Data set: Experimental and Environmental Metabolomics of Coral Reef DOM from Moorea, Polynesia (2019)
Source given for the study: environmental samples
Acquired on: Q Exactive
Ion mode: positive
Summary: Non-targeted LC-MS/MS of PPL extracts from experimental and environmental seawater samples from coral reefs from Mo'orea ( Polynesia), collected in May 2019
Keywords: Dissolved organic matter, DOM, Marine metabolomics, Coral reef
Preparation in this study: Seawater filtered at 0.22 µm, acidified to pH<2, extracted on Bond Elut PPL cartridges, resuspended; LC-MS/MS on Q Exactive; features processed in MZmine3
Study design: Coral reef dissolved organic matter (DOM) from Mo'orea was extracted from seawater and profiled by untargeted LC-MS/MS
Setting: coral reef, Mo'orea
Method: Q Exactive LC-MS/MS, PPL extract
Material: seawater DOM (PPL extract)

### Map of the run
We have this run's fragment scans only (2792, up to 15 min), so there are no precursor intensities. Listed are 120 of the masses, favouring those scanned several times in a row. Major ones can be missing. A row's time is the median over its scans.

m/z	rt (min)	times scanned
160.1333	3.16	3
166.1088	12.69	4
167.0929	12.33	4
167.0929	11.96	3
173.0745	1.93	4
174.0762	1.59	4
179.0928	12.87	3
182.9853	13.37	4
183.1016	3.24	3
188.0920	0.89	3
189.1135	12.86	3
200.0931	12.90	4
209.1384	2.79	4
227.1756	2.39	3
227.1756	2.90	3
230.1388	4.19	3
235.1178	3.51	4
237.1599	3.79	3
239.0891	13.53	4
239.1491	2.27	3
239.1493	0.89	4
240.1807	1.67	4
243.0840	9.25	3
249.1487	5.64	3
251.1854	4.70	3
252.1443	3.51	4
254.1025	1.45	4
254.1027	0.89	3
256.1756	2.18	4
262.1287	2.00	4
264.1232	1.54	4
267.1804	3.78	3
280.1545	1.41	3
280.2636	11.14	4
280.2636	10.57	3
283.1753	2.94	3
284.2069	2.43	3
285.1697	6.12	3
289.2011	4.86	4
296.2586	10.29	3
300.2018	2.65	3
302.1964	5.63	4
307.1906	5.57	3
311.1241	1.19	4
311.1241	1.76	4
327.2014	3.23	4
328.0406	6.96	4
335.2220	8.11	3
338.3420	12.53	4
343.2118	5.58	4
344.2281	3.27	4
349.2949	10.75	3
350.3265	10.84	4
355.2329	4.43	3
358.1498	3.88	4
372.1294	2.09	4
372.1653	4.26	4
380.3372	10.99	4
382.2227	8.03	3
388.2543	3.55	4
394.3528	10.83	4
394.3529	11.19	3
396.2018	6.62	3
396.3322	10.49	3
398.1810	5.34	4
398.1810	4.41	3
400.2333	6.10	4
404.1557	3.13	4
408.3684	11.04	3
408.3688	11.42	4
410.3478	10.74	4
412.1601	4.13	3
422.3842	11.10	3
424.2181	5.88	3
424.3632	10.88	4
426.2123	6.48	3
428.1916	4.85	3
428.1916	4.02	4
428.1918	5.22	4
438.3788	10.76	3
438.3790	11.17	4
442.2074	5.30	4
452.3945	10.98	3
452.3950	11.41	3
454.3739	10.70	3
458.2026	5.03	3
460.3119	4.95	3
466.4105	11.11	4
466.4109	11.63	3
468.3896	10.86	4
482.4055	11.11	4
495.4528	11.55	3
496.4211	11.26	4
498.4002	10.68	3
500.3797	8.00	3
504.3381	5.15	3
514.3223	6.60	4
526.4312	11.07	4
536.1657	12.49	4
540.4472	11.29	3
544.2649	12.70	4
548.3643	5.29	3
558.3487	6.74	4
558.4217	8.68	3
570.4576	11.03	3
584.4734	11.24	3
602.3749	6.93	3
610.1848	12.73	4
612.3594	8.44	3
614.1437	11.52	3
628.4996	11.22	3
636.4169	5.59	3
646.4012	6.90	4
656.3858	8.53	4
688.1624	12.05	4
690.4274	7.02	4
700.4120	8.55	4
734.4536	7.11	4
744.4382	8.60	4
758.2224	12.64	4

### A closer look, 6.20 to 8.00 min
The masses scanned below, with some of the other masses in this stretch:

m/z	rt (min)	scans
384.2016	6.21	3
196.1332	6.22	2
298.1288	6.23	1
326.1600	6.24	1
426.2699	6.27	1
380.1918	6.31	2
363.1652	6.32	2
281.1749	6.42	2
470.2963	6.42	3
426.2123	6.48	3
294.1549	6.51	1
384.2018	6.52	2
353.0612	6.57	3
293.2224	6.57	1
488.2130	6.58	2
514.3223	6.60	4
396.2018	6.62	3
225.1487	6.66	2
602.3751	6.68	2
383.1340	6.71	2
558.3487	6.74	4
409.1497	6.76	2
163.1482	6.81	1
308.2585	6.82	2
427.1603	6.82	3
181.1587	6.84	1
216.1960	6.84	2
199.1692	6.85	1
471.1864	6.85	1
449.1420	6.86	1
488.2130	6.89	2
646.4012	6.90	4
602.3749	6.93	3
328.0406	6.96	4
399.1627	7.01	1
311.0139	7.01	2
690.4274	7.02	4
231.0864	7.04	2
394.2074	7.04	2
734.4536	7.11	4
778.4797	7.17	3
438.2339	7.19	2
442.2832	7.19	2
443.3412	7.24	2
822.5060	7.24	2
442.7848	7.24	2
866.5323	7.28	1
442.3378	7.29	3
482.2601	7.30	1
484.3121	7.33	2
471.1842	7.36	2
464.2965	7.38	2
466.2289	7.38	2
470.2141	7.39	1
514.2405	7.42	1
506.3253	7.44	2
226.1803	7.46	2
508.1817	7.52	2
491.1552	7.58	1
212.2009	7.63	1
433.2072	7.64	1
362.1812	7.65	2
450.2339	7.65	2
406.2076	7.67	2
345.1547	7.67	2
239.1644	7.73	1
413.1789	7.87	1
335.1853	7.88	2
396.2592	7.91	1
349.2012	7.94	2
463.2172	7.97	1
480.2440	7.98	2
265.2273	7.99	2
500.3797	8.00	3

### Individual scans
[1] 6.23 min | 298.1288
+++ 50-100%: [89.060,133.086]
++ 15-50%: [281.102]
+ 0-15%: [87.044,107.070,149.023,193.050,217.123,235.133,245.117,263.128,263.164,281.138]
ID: Ion C14H20NO6+, likely [M+NH4]+ of C14H16O6; structure open.
Assigned peaks: m/z 89.060 C4H9O2+ | m/z 133.086 C6H13O3+ | m/z 281.102 C14H17O6+ (NH3 lost)
Ranked candidates for C14H16O6 [M+NH4]+: 0.13 O=C1OCCOCCOCCOC(=O)c2ccccc21 (in silico) | 0.08 O=C1OCCOCCOCCOC(=O)c2cccc1c2 | 0.04 O=C1OCCOCCOCCOC(=O)c2ccc1cc2 | 0.75 something else

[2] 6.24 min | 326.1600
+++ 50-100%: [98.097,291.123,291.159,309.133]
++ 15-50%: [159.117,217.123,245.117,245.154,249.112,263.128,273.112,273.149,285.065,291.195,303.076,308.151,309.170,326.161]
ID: Composition C16H24NO6+; not identified further.
Assigned peaks: m/z 159.117 C12H15+ | m/z 217.123 C14H17O2+ | m/z 245.117 C15H17O3+ | m/z 249.112 C14H17O4+ (C2H7NO2 lost) | m/z 263.128 C15H19O4+ (CH5NO2 lost) | m/z 273.112 C16H17O4+ (2 H2O + NH3 lost) | m/z 291.123 C16H19O5+ (H2O + NH3 lost) | m/z 309.133 C16H21O6+ (NH3 lost) | m/z 326.161 C16H24NO6+ precursor

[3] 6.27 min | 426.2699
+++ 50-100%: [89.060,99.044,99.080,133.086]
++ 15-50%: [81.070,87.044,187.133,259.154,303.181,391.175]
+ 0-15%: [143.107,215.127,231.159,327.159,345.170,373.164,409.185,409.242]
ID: Ion C19H40NO9+, likely [M+NH4]+ of C19H36O9; structure open.
Assigned peaks: m/z 81.070 C6H9+ | m/z 87.044 C4H7O2+ | m/z 89.060 C4H9O2+ | m/z 99.044 C5H7O2+ | m/z 99.080 C6H11O+ | m/z 133.086 C6H13O3+ | m/z 143.107 C8H15O2+ | m/z 187.133 C10H19O3+ | m/z 231.159 C12H23O4+ | m/z 409.242 C19H37O9+ (NH3 lost)

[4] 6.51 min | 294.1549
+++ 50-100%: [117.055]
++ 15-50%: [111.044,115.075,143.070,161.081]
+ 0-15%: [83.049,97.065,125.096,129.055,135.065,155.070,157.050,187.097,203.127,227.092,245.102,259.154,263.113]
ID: Ion C12H24NO7+, likely [M+NH4]+ of C12H20O7; structure open.
Assigned peaks: m/z 83.049 C5H7O+ | m/z 111.044 C6H7O2+ | m/z 115.075 C6H11O2+ | m/z 117.055 C5H9O3+ | m/z 129.055 C6H9O3+ | m/z 135.065 C5H11O4+ | m/z 143.070 C7H11O3+ | m/z 161.081 C7H13O4+ | m/z 187.097 C9H15O4+ | m/z 227.092 C11H15O5+

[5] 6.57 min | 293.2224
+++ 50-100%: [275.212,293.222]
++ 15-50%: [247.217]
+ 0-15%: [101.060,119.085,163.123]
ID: Ion C17H29N2O2+, likely [M+H]+ of C17H28N2O2; structure open.
Assigned peaks: m/z 247.217 C16H27N2+ (CH2O2 lost) | m/z 275.212 C17H27N2O+ (H2O lost) | m/z 293.222 C17H29N2O2+ precursor

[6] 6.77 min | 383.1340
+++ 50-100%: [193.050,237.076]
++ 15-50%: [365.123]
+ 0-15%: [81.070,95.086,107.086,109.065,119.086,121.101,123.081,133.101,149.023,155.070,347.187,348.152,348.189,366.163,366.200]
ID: Neutral losses: H2O to 365.123, C6H10O4 to 237.076. Tentative formulas, best first: C18H23O9+, score 0.89. The first would be C18H22O9 as [M+H]+. Assuming C18H23O9+: fragments: 365.123 C18H21O8+, 237.076 C12H13O5+, 193.050 C10H9O4+, 155.070 C8H11O3+, 149.023 C8H5O3+, 133.101 C10H13+, 123.081 C8H11O+, 121.101 C9H13+, 119.086 C9H11+, 109.065 C7H9O+, 107.086 C8H11+, 95.086 C7H11+, 81.070 C6H9+.

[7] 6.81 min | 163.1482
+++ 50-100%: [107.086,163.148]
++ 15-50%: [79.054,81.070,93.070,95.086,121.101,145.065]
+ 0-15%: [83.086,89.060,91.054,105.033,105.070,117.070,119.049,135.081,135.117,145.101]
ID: Composition C12H19+; not identified further.
Assigned peaks: m/z 79.054 C6H7+ (C6H12 lost) | m/z 81.070 C6H9+ (C6H10 lost) | m/z 83.086 C6H11+ (C6H8 lost) | m/z 91.054 C7H7+ (C5H12 lost) | m/z 93.070 C7H9+ (C5H10 lost) | m/z 95.086 C7H11+ (C5H8 lost) | m/z 105.070 C8H9+ (C4H10 lost) | m/z 107.086 C8H11+ (C4H8 lost) | m/z 121.101 C9H13+ (C3H6 lost) | m/z 135.117 C10H15+ (C2H4 lost) | m/z 163.148 C12H19+ precursor

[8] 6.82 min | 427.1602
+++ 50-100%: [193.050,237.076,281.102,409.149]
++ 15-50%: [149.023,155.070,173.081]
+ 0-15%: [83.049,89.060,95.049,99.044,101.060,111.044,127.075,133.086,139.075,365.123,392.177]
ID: Ion C20H27O10+, likely [M+H]+ of C20H26O10; structure open.
Assigned peaks: m/z 83.049 C5H7O+ | m/z 89.060 C4H9O2+ | m/z 95.049 C6H7O+ | m/z 99.044 C5H7O2+ | m/z 111.044 C6H7O2+ | m/z 127.075 C7H11O2+ | m/z 133.086 C6H13O3+ | m/z 139.075 C8H11O2+ | m/z 149.023 C8H5O3+ | m/z 155.070 C8H11O3+ | m/z 173.081 C8H13O4+ | m/z 193.050 C10H9O4+ | m/z 237.076 C12H13O5+ | m/z 281.102 C14H17O6+ | m/z 365.123 C18H21O8+ (C2H6O2 lost) | m/z 409.149 C20H25O9+ (H2O lost)

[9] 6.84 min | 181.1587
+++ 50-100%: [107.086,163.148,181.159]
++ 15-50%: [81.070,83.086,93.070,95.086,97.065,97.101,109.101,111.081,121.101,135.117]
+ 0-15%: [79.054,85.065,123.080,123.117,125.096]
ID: Composition C12H21O+; not identified further.
Assigned peaks: m/z 79.054 C6H7+ | m/z 81.070 C6H9+ | m/z 83.086 C6H11+ (C6H10O lost) | m/z 85.065 C5H9O+ (C7H12 lost) | m/z 93.070 C7H9+ (C5H12O lost) | m/z 95.086 C7H11+ (C5H10O lost) | m/z 97.065 C6H9O+ (C6H12 lost) | m/z 97.101 C7H13+ (C5H8O lost) | m/z 107.086 C8H11+ (C4H10O lost) | m/z 109.101 C8H13+ (C4H8O lost) | m/z 111.081 C7H11O+ (C5H10 lost) | m/z 121.101 C9H13+ (C3H8O lost) | m/z 123.080 C8H11O+ (C4H10 lost) | m/z 123.117 C9H15+ (C3H6O lost) | m/z 125.096 C8H13O+ (C4H8 lost) | m/z 135.117 C10H15+ (C2H6O lost) | m/z 163.148 C12H19+ (H2O lost) | m/z 181.159 C12H21O+ precursor

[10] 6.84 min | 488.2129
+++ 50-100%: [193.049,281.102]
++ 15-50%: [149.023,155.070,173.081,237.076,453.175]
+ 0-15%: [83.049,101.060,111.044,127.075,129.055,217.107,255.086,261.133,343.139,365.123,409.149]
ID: Ion C22H34NO11+, likely [M+NH4]+ of C22H30O11; structure open.
Assigned peaks: m/z 83.049 C5H7O+ | m/z 111.044 C6H7O2+ | m/z 149.023 C8H5O3+ | m/z 155.070 C8H11O3+ | m/z 173.081 C8H13O4+ | m/z 193.049 C10H9O4+ | m/z 217.107 C10H17O5+ | m/z 237.076 C12H13O5+ | m/z 255.086 C12H15O6+ | m/z 281.102 C14H17O6+ | m/z 343.139 C16H23O8+ | m/z 409.149 C20H25O9+ | m/z 453.175 C22H29O10+ (H2O + NH3 lost)

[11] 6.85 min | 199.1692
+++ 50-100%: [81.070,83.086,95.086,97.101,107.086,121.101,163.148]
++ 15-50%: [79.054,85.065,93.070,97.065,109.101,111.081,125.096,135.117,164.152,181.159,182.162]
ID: [M+H]+ of C12H22O2; best candidate, uncertain: 5-Dodecanolide, CCCCCCCC1CCCC(=O)O1.
Assigned peaks: m/z 79.054 C6H7+ | m/z 81.070 C6H9+ | m/z 83.086 C6H11+ | m/z 85.065 C5H9O+ | m/z 93.070 C7H9+ | m/z 95.086 C7H11+ | m/z 97.065 C6H9O+ | m/z 97.101 C7H13+ | m/z 107.086 C8H11+ | m/z 109.101 C8H13+ (C4H10O2 lost) | m/z 111.081 C7H11O+ (C5H12O lost) | m/z 121.101 C9H13+ | m/z 125.096 C8H13O+ (C4H10O lost) | m/z 135.117 C10H15+ | m/z 163.148 C12H19+ (2 H2O lost) | m/z 181.159 C12H21O+ (H2O lost)
Ranked candidates for C12H22O2 [M+H]+: 0.69 5-Dodecanolide, CCCCCCCC1CCCC(=O)O1 | 0.05 gamma-Dodecalactone, CCCCCCCCC1CCC(=O)O1 | 0.05 7-Hexyloxepan-2-one, CCCCCCC1CCCCC(=O)O1 | 0.21 something else

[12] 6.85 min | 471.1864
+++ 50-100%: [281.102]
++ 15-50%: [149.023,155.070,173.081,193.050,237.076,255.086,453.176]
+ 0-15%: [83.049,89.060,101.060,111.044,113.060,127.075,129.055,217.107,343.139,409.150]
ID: Appears at about the same time as scan 10, and together they fit one molecule, C22H30O11, as [M+NH4]+ there and [M+H]+ here. That would make the ion C22H31O11+.
Assigned peaks: m/z 83.049 C5H7O+ | m/z 111.044 C6H7O2+ | m/z 149.023 C8H5O3+ | m/z 155.070 C8H11O3+ | m/z 173.081 C8H13O4+ | m/z 193.050 C10H9O4+ | m/z 237.076 C12H13O5+ | m/z 255.086 C12H15O6+ | m/z 281.102 C14H17O6+ | m/z 409.150 C20H25O9+ (C2H6O2 lost) | m/z 453.176 C22H29O10+ (H2O lost)

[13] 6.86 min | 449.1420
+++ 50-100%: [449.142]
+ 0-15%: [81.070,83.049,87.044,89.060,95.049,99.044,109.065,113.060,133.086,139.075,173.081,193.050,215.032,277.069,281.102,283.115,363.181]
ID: Elutes with scan 8, and together they fit one molecule, C20H26O10, as [M+H]+ there and [M+Na]+ here. So this ion is probably C20H26NaO10+.
Assigned peaks: m/z 81.070 C6H9+ | m/z 83.049 C5H7O+ | m/z 87.044 C4H7O2+ | m/z 89.060 C4H9O2+ | m/z 95.049 C6H7O+ | m/z 99.044 C5H7O2+ | m/z 109.065 C7H9O+ | m/z 113.060 C6H9O2+ | m/z 133.086 C6H13O3+ | m/z 139.075 C8H11O2+ | m/z 173.081 C8H13O4+ | m/z 193.050 C10H9O4+ | m/z 215.032 C10H8NaO4+ | m/z 277.069 C12H14NaO6+ | m/z 281.102 C14H17O6+ | m/z 283.115 C12H20NaO6+ | m/z 449.142 C20H26NaO10+ precursor

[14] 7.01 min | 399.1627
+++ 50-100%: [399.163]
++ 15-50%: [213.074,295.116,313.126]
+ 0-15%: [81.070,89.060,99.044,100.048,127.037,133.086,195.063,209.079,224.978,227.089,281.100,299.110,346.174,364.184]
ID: Ion C17H28NaO9+, likely [M+Na]+ of C17H28O9; structure open.
Assigned peaks: m/z 81.070 C6H9+ | m/z 89.060 C4H9O2+ | m/z 99.044 C5H7O2+ | m/z 127.037 C4H8NaO3+ | m/z 133.086 C6H13O3+ | m/z 195.063 C8H12NaO4+ | m/z 209.079 C9H14NaO4+ | m/z 213.074 C8H14NaO5+ | m/z 227.089 C9H16NaO5+ | m/z 281.100 C12H18NaO6+ | m/z 295.116 C13H20NaO6+ | m/z 299.110 C12H20NaO7+ | m/z 313.126 C13H22NaO7+ (C4H6O2 lost) | m/z 399.163 C17H28NaO9+ precursor
Ranked candidates for C17H28O9 [M+Na]+: 0.20 COC(=O)CC(C)OC(=O)CC(C)OC(=O)CC(C)OC(=O)CC(C)O (in silico) | 0.80 something else

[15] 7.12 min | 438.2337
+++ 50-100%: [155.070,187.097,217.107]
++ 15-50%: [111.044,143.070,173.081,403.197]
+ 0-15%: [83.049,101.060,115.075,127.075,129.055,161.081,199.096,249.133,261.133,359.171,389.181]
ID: Ion C19H36NO10+, likely [M+NH4]+ of C19H32O10; structure open.
Assigned peaks: m/z 83.049 C5H7O+ | m/z 111.044 C6H7O2+ | m/z 115.075 C6H11O2+ | m/z 129.055 C6H9O3+ | m/z 143.070 C7H11O3+ | m/z 155.070 C8H11O3+ | m/z 161.081 C7H13O4+ | m/z 173.081 C8H13O4+ | m/z 187.097 C9H15O4+ | m/z 217.107 C10H17O5+ | m/z 249.133 C11H21O6+ | m/z 261.133 C12H21O6+ | m/z 389.181 C18H29O9+ | m/z 403.197 C19H31O9+ (H2O + NH3 lost)

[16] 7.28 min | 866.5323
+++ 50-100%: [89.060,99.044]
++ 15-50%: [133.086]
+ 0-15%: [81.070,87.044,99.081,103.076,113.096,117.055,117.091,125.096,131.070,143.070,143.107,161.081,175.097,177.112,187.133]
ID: Ion C39H80NO19+, likely [M+NH4]+ of C39H76O19; structure open.
Assigned peaks: m/z 81.070 C6H9+ | m/z 87.044 C4H7O2+ | m/z 89.060 C4H9O2+ | m/z 99.044 C5H7O2+ | m/z 99.081 C6H11O+ | m/z 117.055 C5H9O3+ | m/z 133.086 C6H13O3+ | m/z 143.107 C8H15O2+ | m/z 177.112 C8H17O4+

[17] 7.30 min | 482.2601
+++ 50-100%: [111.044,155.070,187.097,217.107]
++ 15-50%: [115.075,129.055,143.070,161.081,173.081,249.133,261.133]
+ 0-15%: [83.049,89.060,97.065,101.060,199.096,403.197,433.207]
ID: Ion C21H40NO11+, likely [M+NH4]+ of C21H36O11; structure open.
Assigned peaks: m/z 83.049 C5H7O+ | m/z 111.044 C6H7O2+ | m/z 115.075 C6H11O2+ | m/z 129.055 C6H9O3+ | m/z 143.070 C7H11O3+ | m/z 155.070 C8H11O3+ | m/z 161.081 C7H13O4+ | m/z 173.081 C8H13O4+ | m/z 187.097 C9H15O4+ | m/z 199.096 C10H15O4+ | m/z 217.107 C10H17O5+ | m/z 249.133 C11H21O6+ | m/z 261.133 C12H21O6+ | m/z 403.197 C19H31O9+ | m/z 433.207 C20H33O10+

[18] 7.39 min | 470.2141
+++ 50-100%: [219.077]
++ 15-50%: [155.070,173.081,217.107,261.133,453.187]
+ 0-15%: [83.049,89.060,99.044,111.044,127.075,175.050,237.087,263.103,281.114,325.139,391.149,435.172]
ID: Formula only (level 4): ion C21H32N3O9+; adduct uncertain.
Assigned peaks: m/z 89.060 C4H9O2+ | m/z 111.044 C6H7O2+ | m/z 155.070 C8H11O3+ | m/z 173.081 C8H13O4+ | m/z 175.050 C9H7N2O2+ | m/z 217.107 C10H17O5+ | m/z 219.077 C11H11N2O3+ | m/z 237.087 C11H13N2O4+ | m/z 261.133 C12H21O6+ | m/z 281.114 C13H17N2O5+ | m/z 453.187 C21H29N2O9+ (NH3 lost)

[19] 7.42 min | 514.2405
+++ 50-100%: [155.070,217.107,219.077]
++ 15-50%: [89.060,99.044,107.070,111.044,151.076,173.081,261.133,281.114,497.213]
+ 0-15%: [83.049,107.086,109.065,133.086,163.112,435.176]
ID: Tentative composition C23H36N3O10+.
Assigned peaks: m/z 83.049 C5H7O+ | m/z 89.060 C4H9O2+ | m/z 99.044 C5H7O2+ | m/z 107.070 C4H11O3+ | m/z 107.086 C8H11+ | m/z 109.065 C7H9O+ | m/z 111.044 C6H7O2+ | m/z 133.086 C6H13O3+ | m/z 151.076 C9H11O2+ | m/z 155.070 C8H11O3+ | m/z 163.112 C11H15O+ | m/z 173.081 C8H13O4+ | m/z 217.107 C10H17O5+ | m/z 219.077 C11H11N2O3+ | m/z 261.133 C12H21O6+ | m/z 281.114 C13H17N2O5+ | m/z 435.176 C21H27N2O8+ | m/z 497.213 C23H33N2O10+ (NH3 lost)

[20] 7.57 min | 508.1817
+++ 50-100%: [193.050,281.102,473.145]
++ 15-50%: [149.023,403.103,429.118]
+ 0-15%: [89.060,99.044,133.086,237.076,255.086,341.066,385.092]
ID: [M+NH4]+ of C24H26O11; a weak lead is O=C(OCCO)c1ccc(C(=O)OCCOC(=O)c2ccc(C(=O)OCCOCCO)cc2)cc1 or something close to it.
Assigned peaks: m/z 99.044 C5H7O2+ | m/z 149.023 C8H5O3+ | m/z 193.050 C10H9O4+ | m/z 255.086 C12H15O6+ | m/z 281.102 C14H17O6+ | m/z 403.103 C20H19O9+ | m/z 429.118 C22H21O9+ | m/z 473.145 C24H25O10+ (H2O + NH3 lost)
Ranked candidates for C24H26O11 [M+NH4]+: 0.14 O=C(OCCO)c1ccc(C(=O)OCCOC(=O)c2ccc(C(=O)OCCOCCO)cc2)cc1 | 0.86 something else

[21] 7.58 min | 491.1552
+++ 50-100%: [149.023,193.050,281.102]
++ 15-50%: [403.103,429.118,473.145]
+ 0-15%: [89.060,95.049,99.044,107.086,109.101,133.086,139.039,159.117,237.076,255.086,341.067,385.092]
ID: Appears at about the same time as scan 20, and together they fit one molecule, C24H26O11, as [M+NH4]+ there and [M+H]+ here. The ion is then C24H27O11+.
Assigned peaks: m/z 149.023 C8H5O3+ | m/z 193.050 C10H9O4+ | m/z 255.086 C12H15O6+ | m/z 281.102 C14H17O6+ | m/z 385.092 C20H17O8+ | m/z 403.103 C20H19O9+ (C4H8O2 lost) | m/z 429.118 C22H21O9+ (C2H6O2 lost) | m/z 473.145 C24H25O10+ (H2O lost)

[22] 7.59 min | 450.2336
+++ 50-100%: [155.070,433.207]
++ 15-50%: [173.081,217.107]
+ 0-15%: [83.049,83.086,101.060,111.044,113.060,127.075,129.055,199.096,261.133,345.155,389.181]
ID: Likely 1,4,7,14,17,20-hexaoxacyclohexacosane-8,13,21,26-tetrone, O=C1CCCCC(=O)OCCOCCOC(=O)CCCCC(=O)OCCOCCO1 (C20H32O10, [M+NH4]+).
Assigned peaks: m/z 83.049 C5H7O+ | m/z 111.044 C6H7O2+ | m/z 155.070 C8H11O3+ | m/z 173.081 C8H13O4+ | m/z 217.107 C10H17O5+ | m/z 389.181 C18H29O9+ (C2H7NO lost) | m/z 433.207 C20H33O10+ (NH3 lost)
Ranked candidates for C20H32O10 [M+NH4]+: 0.73 1,4,7,14,17,20-hexaoxacyclohexacosane-8,13,21,26-tetrone, O=C1CCCCC(=O)OCCOCCOC(=O)CCCCC(=O)OCCOCCO1 | 0.27 something else

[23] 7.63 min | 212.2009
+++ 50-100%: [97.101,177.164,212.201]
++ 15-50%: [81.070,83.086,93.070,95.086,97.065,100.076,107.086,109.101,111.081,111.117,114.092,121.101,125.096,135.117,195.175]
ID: Composition C13H26NO+; not identified further.
Assigned peaks: m/z 81.070 C6H9+ | m/z 83.086 C6H11+ | m/z 93.070 C7H9+ | m/z 95.086 C7H11+ | m/z 97.065 C6H9O+ | m/z 97.101 C7H13+ | m/z 100.076 C5H10NO+ | m/z 107.086 C8H11+ | m/z 109.101 C8H13+ | m/z 111.081 C7H11O+ | m/z 111.117 C8H15+ | m/z 114.092 C6H12NO+ (C7H14 lost) | m/z 125.096 C8H13O+ (C5H13N lost) | m/z 135.117 C10H15+ | m/z 177.164 C13H21+ (H2O + NH3 lost) | m/z 195.175 C13H23O+ (NH3 lost) | m/z 212.201 C13H26NO+ precursor

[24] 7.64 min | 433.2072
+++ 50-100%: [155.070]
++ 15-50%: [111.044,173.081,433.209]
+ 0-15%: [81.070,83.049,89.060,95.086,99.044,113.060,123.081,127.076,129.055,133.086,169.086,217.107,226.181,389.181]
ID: Appears at about the same time as scan 22, and together they fit one molecule, C20H32O10, as [M+NH4]+ there and [M+H]+ here. So this ion is probably C20H33O10+.
Assigned peaks: m/z 83.049 C5H7O+ | m/z 89.060 C4H9O2+ | m/z 111.044 C6H7O2+ | m/z 127.076 C7H11O2+ | m/z 155.070 C8H11O3+ | m/z 169.086 C9H13O3+ | m/z 173.081 C8H13O4+ | m/z 217.107 C10H17O5+ | m/z 389.181 C18H29O9+ (C2H4O lost) | m/z 433.209 C20H33O10+ precursor

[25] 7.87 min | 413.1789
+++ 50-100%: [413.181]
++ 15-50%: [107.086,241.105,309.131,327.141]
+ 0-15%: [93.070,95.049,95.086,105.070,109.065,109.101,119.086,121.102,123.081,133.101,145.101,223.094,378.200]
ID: Ion C18H30NaO9+, likely [M+Na]+ of C18H30O9; structure open. This scan alone may not settle the call.
Assigned peaks: m/z 93.070 C7H9+ | m/z 95.049 C6H7O+ | m/z 95.086 C7H11+ | m/z 105.070 C8H9+ | m/z 107.086 C8H11+ | m/z 109.065 C7H9O+ | m/z 109.101 C8H13+ | m/z 119.086 C9H11+ | m/z 121.102 C9H13+ | m/z 123.081 C8H11O+ | m/z 133.101 C10H13+ | m/z 145.101 C11H13+ | m/z 223.094 C10H16NaO4+ | m/z 241.105 C10H18NaO5+ | m/z 309.131 C14H22NaO6+ | m/z 327.141 C14H24NaO7+ (C4H6O2 lost) | m/z 413.181 C18H30NaO9+ precursor

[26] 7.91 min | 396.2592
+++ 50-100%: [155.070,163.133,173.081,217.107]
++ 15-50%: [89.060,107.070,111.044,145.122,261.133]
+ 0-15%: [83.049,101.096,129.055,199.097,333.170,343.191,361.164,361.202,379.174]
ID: Ion C18H38NO8+, likely [M+NH4]+ of C18H34O8; structure open.
Assigned peaks: m/z 83.049 C5H7O+ | m/z 89.060 C4H9O2+ | m/z 101.096 C6H13O+ | m/z 107.070 C4H11O3+ | m/z 111.044 C6H7O2+ | m/z 129.055 C6H9O3+ | m/z 145.122 C8H17O2+ | m/z 155.070 C8H11O3+ | m/z 163.133 C8H19O3+ | m/z 173.081 C8H13O4+ | m/z 199.097 C10H15O4+ | m/z 217.107 C10H17O5+
Ranked candidates for C18H34O8 [M+NH4]+: 0.19 CCCCOCCOCCOC(=O)CCCCC(=O)OCCOCCO (in silico) | 0.81 something else

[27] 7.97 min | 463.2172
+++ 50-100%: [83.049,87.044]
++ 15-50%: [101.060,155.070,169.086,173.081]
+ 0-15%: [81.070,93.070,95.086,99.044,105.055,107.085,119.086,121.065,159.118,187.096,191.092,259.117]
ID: Ion C21H35O11+, likely [M+H]+ of C21H34O11; structure open.
Assigned peaks: m/z 81.070 C6H9+ | m/z 83.049 C5H7O+ | m/z 87.044 C4H7O2+ | m/z 93.070 C7H9+ | m/z 95.086 C7H11+ | m/z 99.044 C5H7O2+ | m/z 101.060 C5H9O2+ | m/z 105.055 C4H9O3+ | m/z 107.085 C8H11+ | m/z 119.086 C9H11+ | m/z 121.065 C8H9O+ | m/z 155.070 C8H11O3+ | m/z 159.118 C12H15+ | m/z 169.086 C9H13O3+ | m/z 173.081 C8H13O4+ | m/z 187.096 C9H15O4+ | m/z 191.092 C8H15O5+

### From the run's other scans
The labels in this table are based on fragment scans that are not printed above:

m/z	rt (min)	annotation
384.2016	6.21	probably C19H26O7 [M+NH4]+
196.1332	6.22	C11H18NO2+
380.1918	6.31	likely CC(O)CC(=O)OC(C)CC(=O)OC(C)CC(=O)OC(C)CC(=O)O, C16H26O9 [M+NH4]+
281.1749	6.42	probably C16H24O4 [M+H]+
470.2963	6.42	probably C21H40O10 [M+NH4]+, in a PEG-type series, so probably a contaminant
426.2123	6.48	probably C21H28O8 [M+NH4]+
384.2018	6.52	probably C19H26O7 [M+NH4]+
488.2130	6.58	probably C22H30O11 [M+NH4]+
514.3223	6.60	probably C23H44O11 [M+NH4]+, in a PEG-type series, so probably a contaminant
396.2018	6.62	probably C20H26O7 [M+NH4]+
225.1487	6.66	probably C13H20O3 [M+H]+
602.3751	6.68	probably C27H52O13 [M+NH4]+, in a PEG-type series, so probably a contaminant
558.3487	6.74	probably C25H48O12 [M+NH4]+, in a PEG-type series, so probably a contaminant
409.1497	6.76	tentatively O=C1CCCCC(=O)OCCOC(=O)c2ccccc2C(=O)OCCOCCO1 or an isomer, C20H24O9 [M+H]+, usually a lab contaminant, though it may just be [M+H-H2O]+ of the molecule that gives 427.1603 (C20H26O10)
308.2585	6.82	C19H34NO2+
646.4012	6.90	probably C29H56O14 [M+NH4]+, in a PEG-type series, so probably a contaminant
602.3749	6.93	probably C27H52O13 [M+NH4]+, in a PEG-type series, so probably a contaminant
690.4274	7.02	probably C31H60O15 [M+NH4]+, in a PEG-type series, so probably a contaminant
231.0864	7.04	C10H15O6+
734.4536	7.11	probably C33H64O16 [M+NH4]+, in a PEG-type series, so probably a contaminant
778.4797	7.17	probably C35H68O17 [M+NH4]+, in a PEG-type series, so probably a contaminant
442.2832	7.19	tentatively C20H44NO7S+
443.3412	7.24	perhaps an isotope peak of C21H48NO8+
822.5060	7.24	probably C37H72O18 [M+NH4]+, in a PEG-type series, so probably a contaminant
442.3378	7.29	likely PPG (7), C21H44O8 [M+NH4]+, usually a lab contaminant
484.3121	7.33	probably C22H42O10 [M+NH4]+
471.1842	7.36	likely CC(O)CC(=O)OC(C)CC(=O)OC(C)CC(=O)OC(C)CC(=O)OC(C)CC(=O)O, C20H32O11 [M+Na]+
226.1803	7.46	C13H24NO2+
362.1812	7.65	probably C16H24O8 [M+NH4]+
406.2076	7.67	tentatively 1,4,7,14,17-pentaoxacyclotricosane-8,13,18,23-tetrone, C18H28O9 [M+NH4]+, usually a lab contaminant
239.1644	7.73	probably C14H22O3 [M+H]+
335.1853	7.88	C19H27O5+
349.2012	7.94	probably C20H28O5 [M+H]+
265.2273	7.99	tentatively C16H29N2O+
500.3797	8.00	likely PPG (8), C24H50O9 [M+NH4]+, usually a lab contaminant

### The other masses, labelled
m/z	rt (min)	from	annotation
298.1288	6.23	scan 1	probably C14H16O6 [M+NH4]+
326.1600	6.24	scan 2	C16H24NO6+
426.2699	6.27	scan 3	probably C19H36O9 [M+NH4]+, in a PEG-type series, so probably a contaminant
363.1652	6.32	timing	probably [M+H]+ of the molecule that gives 380.1918 (C16H26O9)
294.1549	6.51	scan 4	probably C12H20O7 [M+NH4]+
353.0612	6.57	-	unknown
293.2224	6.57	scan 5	probably C17H28N2O2 [M+H]+
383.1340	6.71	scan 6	unknown
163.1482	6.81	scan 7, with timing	probably [M+H-2H2O]+ of the molecule that gives 199.1692 (tentatively 5-Dodecanolide)
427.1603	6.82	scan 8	probably C20H26O10 [M+H]+
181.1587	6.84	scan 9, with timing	probably [M+H-H2O]+ of the molecule that gives 199.1692 (tentatively 5-Dodecanolide)
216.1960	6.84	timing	probably [M+NH4]+ of the molecule that gives 199.1692 (tentatively 5-Dodecanolide)
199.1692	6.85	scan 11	tentatively 5-Dodecanolide, C12H22O2 [M+H]+
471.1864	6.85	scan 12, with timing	probably [M+H]+ of the molecule that gives 488.2130 (C22H30O11)
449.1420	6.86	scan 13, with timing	probably [M+Na]+ of the molecule that gives 427.1603 (C20H26O10)
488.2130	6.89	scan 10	probably C22H30O11 [M+NH4]+
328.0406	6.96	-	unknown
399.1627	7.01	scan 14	probably C17H28O9 [M+Na]+
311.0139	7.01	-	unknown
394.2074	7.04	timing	probably [M+NH4]+ of the molecule that gives 399.1627 (C17H28O9)
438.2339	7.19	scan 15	probably C19H32O10 [M+NH4]+
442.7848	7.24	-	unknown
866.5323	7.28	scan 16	probably C39H76O19 [M+NH4]+, in a PEG-type series, so probably a contaminant
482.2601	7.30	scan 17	probably C21H36O11 [M+NH4]+
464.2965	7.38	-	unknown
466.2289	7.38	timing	probably [M+NH4]+ of the molecule that gives 471.1842 (C20H32O11)
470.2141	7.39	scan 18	C21H32N3O9+
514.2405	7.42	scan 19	tentatively C23H36N3O10+
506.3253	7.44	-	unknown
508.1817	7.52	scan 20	tentatively O=C(OCCO)c1ccc(C(=O)OCCOC(=O)c2ccc(C(=O)OCCOCCO)cc2)cc1 or an isomer, C24H26O11 [M+NH4]+, usually a lab contaminant
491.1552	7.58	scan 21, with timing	probably [M+H]+ of the molecule that gives 508.1817 (C24H26O11), usually a lab contaminant
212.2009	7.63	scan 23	C13H26NO+
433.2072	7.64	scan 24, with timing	probably [M+H]+ of the molecule that gives 450.2339 (C20H32O10), usually a lab contaminant
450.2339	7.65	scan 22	likely 1,4,7,14,17,20-hexaoxacyclohexacosane-8,13,21,26-tetrone, C20H32O10 [M+NH4]+, usually a lab contaminant
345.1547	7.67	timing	probably [M+H]+ of the molecule that gives 362.1812 (C16H24O8)
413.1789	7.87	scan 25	probably C18H30O9 [M+Na]+
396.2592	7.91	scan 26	probably C18H34O8 [M+NH4]+
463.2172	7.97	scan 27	probably C21H34O11 [M+H]+
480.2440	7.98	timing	probably [M+NH4]+ of the molecule that gives 463.2172 (C21H34O11)

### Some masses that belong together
- At 6.31 min, 2 masses probably come from one molecule, likely CC(O)CC(=O)OC(C)CC(=O)OC(C)CC(=O)OC(C)CC(=O)O (C16H26O9): 380.1918 [M+NH4]+ and 363.1652 [M+H]+.
- At 6.82 min, 2 masses probably come from one molecule, C20H26O10: 427.1603 [M+H]+ and 449.1420 [M+Na]+.
- At 6.85 min, 4 masses probably come from one molecule, tentatively 5-Dodecanolide (C12H22O2): 199.1692 [M+H]+, 216.1960 [M+NH4]+, 181.1587 [M+H-H2O]+ and 163.1482 [M+H-2H2O]+.
- At 6.89 min, 2 masses probably come from one molecule, C22H30O11: 488.2130 [M+NH4]+ and 471.1864 [M+H]+.
- At 7.01 min, 2 masses probably come from one molecule, C17H28O9: 399.1627 [M+Na]+ and 394.2074 [M+NH4]+.
- At 7.36 min, 2 masses probably come from one molecule, likely CC(O)CC(=O)OC(C)CC(=O)OC(C)CC(=O)OC(C)CC(=O)OC(C)CC(=O)O (C20H32O11): 471.1842 [M+Na]+ and 466.2289 [M+NH4]+.
- At 7.52 min, 2 masses probably come from one molecule, tentatively O=C(OCCO)c1ccc(C(=O)OCCOC(=O)c2ccc(C(=O)OCCOCCO)cc2)cc1 or an isomer (C24H26O11), usually a lab contaminant: 508.1817 [M+NH4]+ and 491.1552 [M+H]+.
- At 7.65 min, 2 masses probably come from one molecule, C16H24O8: 362.1812 [M+NH4]+ and 345.1547 [M+H]+.
- At 7.65 min, 2 masses probably come from one molecule, likely 1,4,7,14,17,20-hexaoxacyclohexacosane-8,13,21,26-tetrone (C20H32O10), usually a lab contaminant: 450.2339 [M+NH4]+ and 433.2072 [M+H]+.
- At 7.97 min, 2 masses probably come from one molecule, C21H34O11: 463.2172 [M+H]+ and 480.2440 [M+NH4]+.